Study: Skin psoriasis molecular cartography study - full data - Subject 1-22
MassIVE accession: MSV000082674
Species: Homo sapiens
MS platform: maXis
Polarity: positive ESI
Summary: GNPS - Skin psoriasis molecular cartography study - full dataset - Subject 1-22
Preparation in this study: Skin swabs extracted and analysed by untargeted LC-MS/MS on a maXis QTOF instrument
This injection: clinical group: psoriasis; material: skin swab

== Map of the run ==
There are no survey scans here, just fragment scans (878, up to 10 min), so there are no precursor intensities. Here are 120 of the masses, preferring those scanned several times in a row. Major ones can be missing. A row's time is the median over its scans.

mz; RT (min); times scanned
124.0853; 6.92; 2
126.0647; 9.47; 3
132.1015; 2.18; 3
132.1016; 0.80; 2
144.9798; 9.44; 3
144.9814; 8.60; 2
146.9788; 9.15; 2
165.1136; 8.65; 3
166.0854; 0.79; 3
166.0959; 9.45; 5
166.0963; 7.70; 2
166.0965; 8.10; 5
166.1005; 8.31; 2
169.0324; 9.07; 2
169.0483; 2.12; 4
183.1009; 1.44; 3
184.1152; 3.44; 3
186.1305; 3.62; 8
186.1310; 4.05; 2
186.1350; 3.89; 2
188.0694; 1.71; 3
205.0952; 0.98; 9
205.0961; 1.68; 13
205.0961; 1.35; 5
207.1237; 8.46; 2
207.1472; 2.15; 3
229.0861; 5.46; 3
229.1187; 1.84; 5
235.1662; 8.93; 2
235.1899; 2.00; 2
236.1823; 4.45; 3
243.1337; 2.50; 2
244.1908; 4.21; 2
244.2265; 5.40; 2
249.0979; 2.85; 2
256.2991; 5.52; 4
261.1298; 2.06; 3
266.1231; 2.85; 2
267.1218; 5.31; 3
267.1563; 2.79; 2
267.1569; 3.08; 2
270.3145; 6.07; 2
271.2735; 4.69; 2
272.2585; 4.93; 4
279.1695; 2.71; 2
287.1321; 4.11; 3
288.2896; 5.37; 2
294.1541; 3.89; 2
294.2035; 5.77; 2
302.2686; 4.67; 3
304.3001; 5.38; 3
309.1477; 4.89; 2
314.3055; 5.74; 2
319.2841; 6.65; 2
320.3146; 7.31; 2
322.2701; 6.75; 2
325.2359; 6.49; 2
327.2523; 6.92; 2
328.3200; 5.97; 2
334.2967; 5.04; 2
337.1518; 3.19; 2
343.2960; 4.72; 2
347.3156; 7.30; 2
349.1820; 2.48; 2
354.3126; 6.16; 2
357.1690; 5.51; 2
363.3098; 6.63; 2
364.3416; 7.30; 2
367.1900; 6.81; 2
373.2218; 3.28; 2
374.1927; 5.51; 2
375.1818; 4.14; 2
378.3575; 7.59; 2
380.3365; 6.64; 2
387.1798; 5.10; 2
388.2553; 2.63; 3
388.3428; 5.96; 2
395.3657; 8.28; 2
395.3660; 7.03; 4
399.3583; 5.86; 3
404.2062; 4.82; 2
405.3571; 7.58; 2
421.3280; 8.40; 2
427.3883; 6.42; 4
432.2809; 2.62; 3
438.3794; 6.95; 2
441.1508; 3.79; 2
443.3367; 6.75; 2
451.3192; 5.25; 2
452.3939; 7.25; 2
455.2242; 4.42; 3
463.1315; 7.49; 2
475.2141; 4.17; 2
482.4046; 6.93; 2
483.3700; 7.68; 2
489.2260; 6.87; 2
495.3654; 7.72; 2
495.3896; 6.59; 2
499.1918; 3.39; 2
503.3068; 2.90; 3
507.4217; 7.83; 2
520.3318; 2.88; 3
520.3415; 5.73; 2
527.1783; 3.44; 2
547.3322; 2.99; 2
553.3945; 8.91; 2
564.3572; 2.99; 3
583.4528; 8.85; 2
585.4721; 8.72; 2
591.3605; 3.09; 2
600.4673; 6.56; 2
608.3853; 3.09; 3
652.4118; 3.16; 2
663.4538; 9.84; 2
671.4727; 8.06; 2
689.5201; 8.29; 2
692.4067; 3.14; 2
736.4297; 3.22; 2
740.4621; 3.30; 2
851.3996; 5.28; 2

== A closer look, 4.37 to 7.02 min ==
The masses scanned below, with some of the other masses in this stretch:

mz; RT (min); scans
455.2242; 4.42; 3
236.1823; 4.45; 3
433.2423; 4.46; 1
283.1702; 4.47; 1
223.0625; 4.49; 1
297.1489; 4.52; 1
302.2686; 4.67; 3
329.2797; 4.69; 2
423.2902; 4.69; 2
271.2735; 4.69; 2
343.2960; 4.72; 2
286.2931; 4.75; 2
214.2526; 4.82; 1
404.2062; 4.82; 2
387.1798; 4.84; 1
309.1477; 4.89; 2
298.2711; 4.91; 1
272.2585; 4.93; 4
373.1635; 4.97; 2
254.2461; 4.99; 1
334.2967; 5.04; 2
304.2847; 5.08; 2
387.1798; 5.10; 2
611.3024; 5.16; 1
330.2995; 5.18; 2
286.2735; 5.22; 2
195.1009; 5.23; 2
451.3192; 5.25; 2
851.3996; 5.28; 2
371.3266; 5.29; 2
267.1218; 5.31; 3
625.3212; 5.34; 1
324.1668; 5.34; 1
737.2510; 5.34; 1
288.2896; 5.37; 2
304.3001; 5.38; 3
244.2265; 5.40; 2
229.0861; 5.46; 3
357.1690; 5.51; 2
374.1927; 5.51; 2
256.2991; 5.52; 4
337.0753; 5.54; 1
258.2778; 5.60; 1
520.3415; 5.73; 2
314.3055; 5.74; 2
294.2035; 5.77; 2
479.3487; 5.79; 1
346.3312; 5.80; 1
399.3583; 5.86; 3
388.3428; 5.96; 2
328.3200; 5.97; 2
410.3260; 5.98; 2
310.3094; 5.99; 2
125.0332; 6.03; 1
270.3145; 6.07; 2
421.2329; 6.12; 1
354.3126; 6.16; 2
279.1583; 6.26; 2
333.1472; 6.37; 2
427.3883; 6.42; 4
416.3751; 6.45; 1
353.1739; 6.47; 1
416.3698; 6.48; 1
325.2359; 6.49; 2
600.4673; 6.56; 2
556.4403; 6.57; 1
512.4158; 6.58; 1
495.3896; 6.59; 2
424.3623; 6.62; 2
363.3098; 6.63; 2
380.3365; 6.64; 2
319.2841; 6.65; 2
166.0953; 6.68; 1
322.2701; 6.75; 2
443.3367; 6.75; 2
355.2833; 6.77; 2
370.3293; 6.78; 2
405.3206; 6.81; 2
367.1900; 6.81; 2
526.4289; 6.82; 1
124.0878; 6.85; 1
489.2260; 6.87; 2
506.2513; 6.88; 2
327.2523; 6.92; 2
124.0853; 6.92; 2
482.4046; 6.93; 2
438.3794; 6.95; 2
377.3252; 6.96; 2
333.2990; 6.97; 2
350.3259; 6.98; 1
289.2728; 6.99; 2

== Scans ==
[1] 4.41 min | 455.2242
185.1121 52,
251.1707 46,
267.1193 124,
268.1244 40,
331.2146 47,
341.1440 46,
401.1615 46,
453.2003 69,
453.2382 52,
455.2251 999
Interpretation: Best ion formula, uncertain: C21H36NaO9+. Another ion of the same compound would help confirm this.

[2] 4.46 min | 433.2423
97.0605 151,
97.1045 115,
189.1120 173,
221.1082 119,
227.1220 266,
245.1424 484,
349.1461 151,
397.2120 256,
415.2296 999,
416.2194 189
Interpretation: Best ion formula, uncertain: C21H37O9+. A better scan would help confirm this. Some main peaks are unassigned, so the spectrum may be mixed.

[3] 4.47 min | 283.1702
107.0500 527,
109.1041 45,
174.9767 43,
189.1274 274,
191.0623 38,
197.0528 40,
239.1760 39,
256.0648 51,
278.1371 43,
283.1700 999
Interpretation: Best ion formula, uncertain: C19H23O2+.
Structure candidates for C19H22O2 [M+H]+, most likely first:
15% 4-[1-(4-hydroxyphenyl)-3-methylcyclohexyl]phenol, CC1CCCC(c2ccc(O)cc2)(c2ccc(O)cc2)C1
4% 2-[1-(4-hydroxyphenyl)cycloheptyl]phenol, Oc1ccc(C2(c3ccccc3O)CCCCCC2)cc1
81% other
Fragment ions:
m/z 107.0500 C7H7O+
m/z 189.1274 C13H17O+ (loss of C6H6O)
m/z 283.1700 C19H23O2+ precursor

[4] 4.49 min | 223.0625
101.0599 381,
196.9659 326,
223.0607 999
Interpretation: Likely metal adduct ion. A better scan would help confirm this.

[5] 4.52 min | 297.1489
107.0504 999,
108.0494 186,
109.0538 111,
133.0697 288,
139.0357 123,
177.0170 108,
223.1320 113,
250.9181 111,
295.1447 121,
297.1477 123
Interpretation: C19H21O3+; most likely C19H20O3 as [M+H]+. No structure assigned.

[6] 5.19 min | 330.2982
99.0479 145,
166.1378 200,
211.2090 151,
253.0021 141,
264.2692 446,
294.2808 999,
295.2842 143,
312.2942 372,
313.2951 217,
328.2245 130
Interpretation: Composition C19H40NO3+; not identified further. A better scan would help confirm this.
Fragment ions:
m/z 264.2692 C18H34N+
m/z 294.2808 C19H36NO+ (loss of 2 H2O)

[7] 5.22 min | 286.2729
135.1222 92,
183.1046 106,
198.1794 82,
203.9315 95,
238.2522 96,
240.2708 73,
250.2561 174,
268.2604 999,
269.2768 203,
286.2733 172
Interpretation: Composition C17H36NO2+; not identified further.

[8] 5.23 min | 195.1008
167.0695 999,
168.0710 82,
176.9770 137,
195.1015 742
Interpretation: C11H15O3+; most likely C11H14O3 as [M+H]+. No structure assigned.
Fragment ions:
m/z 167.0695 C9H11O3+ (loss of C2H4)
m/z 195.1015 C11H15O3+ precursor

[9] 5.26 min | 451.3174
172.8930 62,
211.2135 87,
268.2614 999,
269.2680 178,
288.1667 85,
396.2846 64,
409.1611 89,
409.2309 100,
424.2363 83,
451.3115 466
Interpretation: Best ion formula, uncertain: C22H47N2O5S+. A better scan would help confirm this.
Structure candidates for C22H46N2O5S [M+H]+, most likely first:
31% CCCCCCCCCCCCCC(=O)NCCC[N+](C)(C)CC(O)CS(=O)(=O)[O-]
69% other
Fragment ions:
m/z 268.2614 C17H34NO+

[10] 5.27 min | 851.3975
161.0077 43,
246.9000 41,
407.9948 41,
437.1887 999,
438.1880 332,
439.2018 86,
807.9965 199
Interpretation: Best ion formula, uncertain: C48H60NaO12+. A better scan would help confirm this.
Fragment ions:
m/z 161.0077 C5H5O6+

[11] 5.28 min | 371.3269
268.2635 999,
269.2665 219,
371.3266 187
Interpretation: Best ion formula, uncertain: C21H43N2O3+. A better scan would help confirm this.
Fragment ions:
m/z 268.2635 C17H34NO+
m/z 371.3266 C21H43N2O3+ precursor

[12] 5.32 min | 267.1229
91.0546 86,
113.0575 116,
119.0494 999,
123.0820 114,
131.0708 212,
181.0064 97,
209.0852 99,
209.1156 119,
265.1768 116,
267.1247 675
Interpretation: Composition C14H19O5+; not identified further. A better scan would help confirm this.
Fragment ions:
m/z 91.0546 C7H7+
m/z 119.0494 C8H7O+
m/z 131.0708 C6H11O3+
m/z 209.1156 C12H17O3+ (loss of C2H2O2)
m/z 267.1247 C14H19O5+ precursor

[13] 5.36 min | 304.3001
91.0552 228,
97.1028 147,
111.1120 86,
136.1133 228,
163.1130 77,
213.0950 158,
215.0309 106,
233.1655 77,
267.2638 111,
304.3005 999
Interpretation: Best ion formula, uncertain: C21H38N+. A better scan would help confirm this.

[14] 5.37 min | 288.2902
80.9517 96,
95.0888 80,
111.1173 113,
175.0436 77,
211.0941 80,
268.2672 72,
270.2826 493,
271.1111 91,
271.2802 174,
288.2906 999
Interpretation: Best ion formula, uncertain: C17H38NO2+.

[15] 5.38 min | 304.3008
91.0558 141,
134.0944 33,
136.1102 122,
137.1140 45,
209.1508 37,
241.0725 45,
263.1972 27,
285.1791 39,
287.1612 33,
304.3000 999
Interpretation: Best ion formula, uncertain: C21H38N+. A better scan would help confirm this.

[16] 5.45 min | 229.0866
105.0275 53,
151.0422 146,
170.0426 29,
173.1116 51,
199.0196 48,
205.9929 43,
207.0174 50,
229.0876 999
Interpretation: Composition C14H13O3+; not identified further. A better scan would help confirm this.

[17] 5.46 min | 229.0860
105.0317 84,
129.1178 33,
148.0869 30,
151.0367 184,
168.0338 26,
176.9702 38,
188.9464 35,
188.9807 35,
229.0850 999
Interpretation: Tentatively oxybenzone, COc1ccc(C(=O)c2ccccc2)c(O)c1 (C14H12O3, [M+H]+).

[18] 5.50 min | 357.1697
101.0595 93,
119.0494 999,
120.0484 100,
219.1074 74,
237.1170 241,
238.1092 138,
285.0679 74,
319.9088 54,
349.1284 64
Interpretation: Best ion formula, uncertain: C21H25O5+. A better scan would help confirm this.
Fragment ions:
m/z 101.0595 C5H9O2+
m/z 119.0494 C8H7O+

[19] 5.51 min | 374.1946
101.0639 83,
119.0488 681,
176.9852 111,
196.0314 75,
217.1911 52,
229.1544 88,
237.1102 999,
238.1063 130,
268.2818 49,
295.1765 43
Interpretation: Best ion formula, uncertain: C21H28NO5+. Another ion of the same compound would help confirm this.
Fragment ions:
m/z 119.0488 C8H7O+
m/z 237.1102 C13H17O4+
m/z 238.1063 C12H16NO4+

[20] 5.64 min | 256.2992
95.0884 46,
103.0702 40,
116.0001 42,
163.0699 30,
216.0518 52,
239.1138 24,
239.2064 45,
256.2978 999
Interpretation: Best ion formula, uncertain: C17H38N+. A better scan would help confirm this.

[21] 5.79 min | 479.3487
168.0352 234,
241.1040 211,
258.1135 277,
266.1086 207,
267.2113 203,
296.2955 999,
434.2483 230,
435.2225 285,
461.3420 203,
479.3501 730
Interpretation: Best ion formula, uncertain: C24H51N2O5S+. A better scan would help confirm this.

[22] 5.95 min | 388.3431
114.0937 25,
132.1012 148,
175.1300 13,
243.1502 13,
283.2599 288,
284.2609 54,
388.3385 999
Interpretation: Best ion formula, uncertain: C22H46NO4+. A better scan would help confirm this.

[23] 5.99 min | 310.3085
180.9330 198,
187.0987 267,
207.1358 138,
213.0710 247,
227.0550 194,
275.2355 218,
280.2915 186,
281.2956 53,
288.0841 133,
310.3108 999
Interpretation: Best ion formula, uncertain: C20H40NO+. A better scan would help confirm this. Some main peaks are unassigned, so the spectrum may be mixed.

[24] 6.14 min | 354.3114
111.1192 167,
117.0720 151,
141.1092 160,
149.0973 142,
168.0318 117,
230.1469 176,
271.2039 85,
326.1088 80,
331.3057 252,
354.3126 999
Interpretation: Composition C23H41NNa+; not identified further. Another ion of the same compound would help confirm this.

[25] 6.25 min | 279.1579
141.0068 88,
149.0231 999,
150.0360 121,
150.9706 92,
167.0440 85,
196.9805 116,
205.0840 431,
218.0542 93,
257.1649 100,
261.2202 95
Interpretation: Tentatively Dibutyl phthalate, CCCCOC(=O)c1ccccc1C(=O)OCCCC or a related isomer (C16H22O4, [M+H]+).
Structure candidates for C16H22O4 [M+H]+, most likely first:
39% Dibutyl phthalate, CCCCOC(=O)c1ccccc1C(=O)OCCCC
7% Butyl isobutyl phthalate, CCCCOC(=O)c1ccccc1C(=O)OCC(C)C
54% other
Fragment ions:
m/z 149.0231 C8H5O3+

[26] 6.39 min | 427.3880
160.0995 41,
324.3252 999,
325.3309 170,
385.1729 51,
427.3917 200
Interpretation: Tentatively carboxymethyl-dimethyl-[3-(octadecanoylamino)propyl]azanium, CCCCCCCCCCCCCCCCCC(=O)NCCC[N+](C)(C)CC(=O)[O-] or a related isomer (C25H50N2O3, [M+H]+).
Fragment ions:
m/z 324.3252 C21H42NO+
m/z 427.3917 C25H51N2O3+ precursor

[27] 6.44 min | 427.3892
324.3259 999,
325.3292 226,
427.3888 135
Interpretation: Tentatively carboxymethyl-dimethyl-[3-(octadecanoylamino)propyl]azanium, CCCCCCCCCCCCCCCCCC(=O)NCCC[N+](C)(C)CC(=O)[O-] or a related isomer (C25H50N2O3, [M+H]+). A better scan would help confirm this.
Fragment ions:
m/z 324.3259 C21H42NO+
m/z 427.3888 C25H51N2O3+ precursor

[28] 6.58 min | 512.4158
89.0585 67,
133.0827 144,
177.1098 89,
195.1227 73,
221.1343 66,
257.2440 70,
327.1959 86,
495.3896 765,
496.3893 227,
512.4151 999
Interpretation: Tentatively Dodecylheptaglycol, CCCCCCCCCCCCOCCOCCOCCOCCOCCOCCOCCO or a related isomer (C26H54O8, [M+NH4]+). Likely class: Organooxygen compounds. A better scan would help confirm this.
Fragment ions:
m/z 89.0585 C4H9O2+
m/z 195.1227 C8H19O5+
m/z 495.3896 C26H55O8+ (loss of NH3)
m/z 512.4151 C26H58NO8+ precursor

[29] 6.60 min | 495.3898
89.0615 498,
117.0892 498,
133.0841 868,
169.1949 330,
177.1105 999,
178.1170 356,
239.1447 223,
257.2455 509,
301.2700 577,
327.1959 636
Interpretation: Elutes with scan 28, and the two masses fit one molecule, C26H54O8, as [M+NH4]+ there and [M+H]+ here. So this ion is probably C26H55O8+.

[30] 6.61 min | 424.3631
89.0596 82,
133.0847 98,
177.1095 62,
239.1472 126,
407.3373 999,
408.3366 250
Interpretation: [M+NH4]+ of C22H46O6; probably Laureth-5, CCCCCCCCCCCCOCCOCCOCCOCCOCCO or a near isomer. Likely class: Organooxygen compounds.
Fragment ions:
m/z 239.1472 C10H23O6+
m/z 407.3373 C22H47O6+ (loss of NH3)

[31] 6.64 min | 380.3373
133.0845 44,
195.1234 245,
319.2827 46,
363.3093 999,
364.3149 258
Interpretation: [M+NH4]+ of C20H42O5; probably 3,6,9,12-Tetraoxatetracosan-1-ol, CCCCCCCCCCCCOCCOCCOCCOCCO or a near isomer. A better scan would help confirm this.
Fragment ions:
m/z 195.1234 C8H19O5+
m/z 319.2827 C18H39O4+ (loss of C2H7NO)
m/z 363.3093 C20H43O5+ (loss of NH3)

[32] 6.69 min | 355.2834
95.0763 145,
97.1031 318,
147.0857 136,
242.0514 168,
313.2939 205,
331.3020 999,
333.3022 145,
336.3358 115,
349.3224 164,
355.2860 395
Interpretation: Composition C21H39O4+; not identified further. A better scan would help confirm this. Some main peaks are unassigned, so the spectrum may be mixed.

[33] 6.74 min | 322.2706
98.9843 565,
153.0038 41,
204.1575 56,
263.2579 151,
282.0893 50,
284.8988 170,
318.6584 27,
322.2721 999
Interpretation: Composition C18H37NNaO2+; not identified further. Another ion of the same compound would help confirm this.

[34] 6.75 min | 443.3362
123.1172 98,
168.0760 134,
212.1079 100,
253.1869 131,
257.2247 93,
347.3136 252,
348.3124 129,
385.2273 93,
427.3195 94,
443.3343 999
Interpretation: Best ion formula, uncertain: C25H47O6+. A better scan would help confirm this.

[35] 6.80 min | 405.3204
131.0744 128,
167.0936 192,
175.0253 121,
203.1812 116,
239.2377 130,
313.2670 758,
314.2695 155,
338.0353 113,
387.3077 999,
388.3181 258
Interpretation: Composition C22H45O6+; not identified further. A better scan would help confirm this.

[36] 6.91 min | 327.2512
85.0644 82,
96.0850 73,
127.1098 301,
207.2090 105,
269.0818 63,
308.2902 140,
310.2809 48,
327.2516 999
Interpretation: Best ion formula, uncertain: C19H35O4+. A better scan would help confirm this.

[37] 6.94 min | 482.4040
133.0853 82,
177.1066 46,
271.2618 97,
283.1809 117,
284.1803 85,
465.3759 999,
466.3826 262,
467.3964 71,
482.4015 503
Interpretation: Best ion formula, uncertain: C25H56NO7+. Another ion of the same compound would help confirm this.
Fragment ions:
m/z 465.3759 C25H53O7+ (loss of NH3)
m/z 482.4015 C25H56NO7+ precursor

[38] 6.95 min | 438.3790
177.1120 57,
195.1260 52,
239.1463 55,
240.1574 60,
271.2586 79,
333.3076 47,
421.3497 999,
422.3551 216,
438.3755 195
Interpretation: C23H52NO6+; most likely C23H48O6 as [M+NH4]+. No structure assigned. A better scan would help confirm this.
Structure candidates for C23H48O6 [M+NH4]+, most likely first:
10% 2-[2-[2-[2-(2-tridecoxyethoxy)ethoxy]ethoxy]ethoxy]ethanol, CCCCCCCCCCCCCOCCOCCOCCOCCOCCO
3% CC(C)CCCCCCCCCCOCCOCCOCCOCCOCCO
87% other
Fragment ions:
m/z 421.3497 C23H49O6+ (loss of NH3)
m/z 438.3755 C23H52NO6+ precursor

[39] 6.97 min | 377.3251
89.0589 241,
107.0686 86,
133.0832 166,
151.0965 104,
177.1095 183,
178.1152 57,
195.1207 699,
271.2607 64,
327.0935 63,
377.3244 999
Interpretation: Composition C21H45O5+; not identified further. A better scan would help confirm this.

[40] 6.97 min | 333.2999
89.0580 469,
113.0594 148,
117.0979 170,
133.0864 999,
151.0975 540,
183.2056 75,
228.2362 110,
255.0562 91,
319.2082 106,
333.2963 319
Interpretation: Tentatively 2-[2-(2-tridecoxyethoxy)ethoxy]ethanol, CCCCCCCCCCCCCOCCOCCOCCO or a related isomer (C19H40O4, [M+H]+). Likely class: Organooxygen compounds.
Fragment ions:
m/z 113.0594 C6H9O2+
m/z 151.0975 C6H15O4+
m/z 333.2963 C19H41O4+ precursor

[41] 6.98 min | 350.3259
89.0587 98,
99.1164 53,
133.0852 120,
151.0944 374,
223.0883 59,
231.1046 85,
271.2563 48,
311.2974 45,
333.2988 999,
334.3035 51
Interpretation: Appears at about the same time as scan 40, and together they fit one molecule, C19H40O4, as [M+H]+ there and [M+NH4]+ here. Tentatively 2-[2-(2-tridecoxyethoxy)ethoxy]ethanol, CCCCCCCCCCCCCOCCOCCOCCO or a related isomer (C19H40O4, [M+NH4]+). A better scan would help confirm this.
Fragment ions:
m/z 99.1164 C7H15+
m/z 333.2988 C19H41O4+ (loss of NH3)

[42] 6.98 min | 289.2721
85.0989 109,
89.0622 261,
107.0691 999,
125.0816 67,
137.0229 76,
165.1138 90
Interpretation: C17H37O3+; most likely C17H36O3 as [M+H]+. No structure assigned. A better scan would help confirm this.
Structure candidates for C17H36O3 [M+H]+, most likely first:
10% 2-(2-tridecoxyethoxy)ethanol, CCCCCCCCCCCCCOCCOCCO
90% other
Fragment ions:
m/z 107.0691 C4H11O3+

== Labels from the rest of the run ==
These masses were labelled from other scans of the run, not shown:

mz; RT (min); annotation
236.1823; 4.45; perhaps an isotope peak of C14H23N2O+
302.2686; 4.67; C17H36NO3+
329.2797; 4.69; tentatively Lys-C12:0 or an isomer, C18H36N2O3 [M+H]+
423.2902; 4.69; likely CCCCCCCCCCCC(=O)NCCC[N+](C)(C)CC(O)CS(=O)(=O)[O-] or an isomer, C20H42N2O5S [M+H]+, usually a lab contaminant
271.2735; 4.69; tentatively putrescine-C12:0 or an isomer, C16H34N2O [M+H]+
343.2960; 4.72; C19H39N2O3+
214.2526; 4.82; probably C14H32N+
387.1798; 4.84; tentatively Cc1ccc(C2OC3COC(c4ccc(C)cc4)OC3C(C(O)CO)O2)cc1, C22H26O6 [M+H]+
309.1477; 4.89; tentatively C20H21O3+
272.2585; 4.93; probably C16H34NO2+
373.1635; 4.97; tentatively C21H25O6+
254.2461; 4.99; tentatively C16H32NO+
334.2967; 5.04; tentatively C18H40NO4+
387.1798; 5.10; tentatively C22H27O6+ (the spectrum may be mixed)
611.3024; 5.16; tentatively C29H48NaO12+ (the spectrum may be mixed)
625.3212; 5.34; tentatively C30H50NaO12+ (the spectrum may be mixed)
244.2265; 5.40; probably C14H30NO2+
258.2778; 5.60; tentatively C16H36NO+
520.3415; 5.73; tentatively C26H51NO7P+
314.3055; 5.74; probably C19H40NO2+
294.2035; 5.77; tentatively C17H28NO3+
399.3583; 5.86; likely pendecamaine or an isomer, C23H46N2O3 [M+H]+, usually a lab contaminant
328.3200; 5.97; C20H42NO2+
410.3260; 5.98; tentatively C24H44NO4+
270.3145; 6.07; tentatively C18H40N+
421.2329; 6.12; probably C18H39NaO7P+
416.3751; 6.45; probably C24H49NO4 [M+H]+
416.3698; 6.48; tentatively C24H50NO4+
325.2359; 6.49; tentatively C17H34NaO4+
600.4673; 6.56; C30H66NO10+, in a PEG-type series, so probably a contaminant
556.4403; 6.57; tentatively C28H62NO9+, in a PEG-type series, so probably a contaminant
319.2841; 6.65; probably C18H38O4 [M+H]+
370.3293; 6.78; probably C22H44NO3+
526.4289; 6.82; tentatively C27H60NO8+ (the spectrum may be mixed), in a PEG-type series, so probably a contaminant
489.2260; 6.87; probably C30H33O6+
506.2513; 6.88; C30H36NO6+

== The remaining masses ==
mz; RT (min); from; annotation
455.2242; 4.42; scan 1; tentatively C21H36NaO9+
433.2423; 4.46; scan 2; tentatively C21H37O9+ (the spectrum may be mixed)
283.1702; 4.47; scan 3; tentatively C19H23O2+
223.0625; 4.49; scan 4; probably a metal adduct ion
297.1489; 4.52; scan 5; probably C19H20O3 [M+H]+
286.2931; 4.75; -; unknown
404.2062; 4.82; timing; probably [M+NH4]+ of the molecule that gives 387.1798 (C22H26O6)
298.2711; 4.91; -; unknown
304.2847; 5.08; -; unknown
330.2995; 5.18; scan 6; probably C19H40NO3+
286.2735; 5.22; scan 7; probably C17H36NO2+
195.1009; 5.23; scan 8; probably C11H14O3 [M+H]+
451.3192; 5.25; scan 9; tentatively C22H47N2O5S+
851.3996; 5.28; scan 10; tentatively C48H60NaO12+
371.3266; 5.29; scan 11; tentatively C21H43N2O3+
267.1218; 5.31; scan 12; probably C14H19O5+
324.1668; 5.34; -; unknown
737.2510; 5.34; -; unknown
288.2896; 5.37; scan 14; tentatively C17H38NO2+
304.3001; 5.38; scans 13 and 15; tentatively C21H38N+
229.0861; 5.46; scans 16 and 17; tentatively oxybenzone, C14H12O3 [M+H]+
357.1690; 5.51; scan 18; tentatively C21H25O5+
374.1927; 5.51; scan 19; tentatively C21H28NO5+
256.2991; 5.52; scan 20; tentatively C17H38N+
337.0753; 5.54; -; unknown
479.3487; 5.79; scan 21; tentatively C24H51N2O5S+
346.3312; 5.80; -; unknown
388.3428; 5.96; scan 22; tentatively C22H46NO4+
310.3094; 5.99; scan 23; tentatively C20H40NO+ (the spectrum may be mixed)
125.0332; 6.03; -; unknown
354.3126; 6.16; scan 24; probably C23H41NNa+
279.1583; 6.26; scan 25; tentatively Dibutyl phthalate or an isomer, C16H22O4 [M+H]+, usually a lab contaminant
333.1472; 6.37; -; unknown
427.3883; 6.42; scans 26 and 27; tentatively carboxymethyl-dimethyl-[3-(octadecanoylamino)propyl]azanium or an isomer, C25H50N2O3 [M+H]+, usually a lab contaminant
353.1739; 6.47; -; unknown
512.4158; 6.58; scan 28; tentatively Dodecylheptaglycol or an isomer, C26H54O8 [M+NH4]+, usually a lab contaminant
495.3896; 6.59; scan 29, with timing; probably [M+H]+ of the molecule that gives 512.4158 (tentatively Dodecylheptaglycol or an isomer), usually a lab contaminant
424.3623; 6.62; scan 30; likely Laureth-5 or an isomer, C22H46O6 [M+NH4]+, usually a lab contaminant
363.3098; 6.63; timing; probably [M+H]+ of the molecule that gives 380.3365 (likely 3,6,9,12-Tetraoxatetracosan-1-ol or an isomer), usually a lab contaminant
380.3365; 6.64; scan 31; likely 3,6,9,12-Tetraoxatetracosan-1-ol or an isomer, C20H42O5 [M+NH4]+, usually a lab contaminant
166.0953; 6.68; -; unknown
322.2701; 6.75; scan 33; probably C18H37NNaO2+
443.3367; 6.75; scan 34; tentatively C25H47O6+
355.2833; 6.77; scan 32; probably C21H39O4+ (the spectrum may be mixed)
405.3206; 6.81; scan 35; probably C22H45O6+
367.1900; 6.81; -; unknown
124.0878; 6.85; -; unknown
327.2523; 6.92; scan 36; tentatively C19H35O4+
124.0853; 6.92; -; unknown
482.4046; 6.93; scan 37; tentatively C25H56NO7+, in a PEG-type series, so probably a contaminant
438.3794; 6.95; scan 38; probably C23H48O6 [M+NH4]+, in a PEG-type series, so probably a contaminant
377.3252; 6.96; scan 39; probably C21H45O5+
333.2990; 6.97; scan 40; tentatively 2-[2-(2-tridecoxyethoxy)ethoxy]ethanol or an isomer, C19H40O4 [M+H]+, usually a lab contaminant
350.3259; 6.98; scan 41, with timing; probably [M+NH4]+ of the molecule that gives 333.2990 (tentatively 2-[2-(2-tridecoxyethoxy)ethoxy]ethanol or an isomer), usually a lab contaminant
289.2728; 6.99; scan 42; probably C17H36O3 [M+H]+

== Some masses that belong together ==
- At 4.84 min, 2 masses probably come from one molecule, tentatively Cc1ccc(C2OC3COC(c4ccc(C)cc4)OC3C(C(O)CO)O2)cc1 (C22H26O6): 387.1798 [M+H]+ and 404.2062 [M+NH4]+.
- At 6.58 min, 2 masses probably come from one molecule, tentatively Dodecylheptaglycol or an isomer (C26H54O8), usually a lab contaminant: 512.4158 [M+NH4]+ and 495.3896 [M+H]+.
- At 6.64 min, 2 masses probably come from one molecule, likely 3,6,9,12-Tetraoxatetracosan-1-ol or an isomer (C20H42O5), usually a lab contaminant: 380.3365 [M+NH4]+ and 363.3098 [M+H]+.
- At 6.97 min, 2 masses probably come from one molecule, tentatively 2-[2-(2-tridecoxyethoxy)ethoxy]ethanol or an isomer (C19H40O4), usually a lab contaminant: 333.2990 [M+H]+ and 350.3259 [M+NH4]+.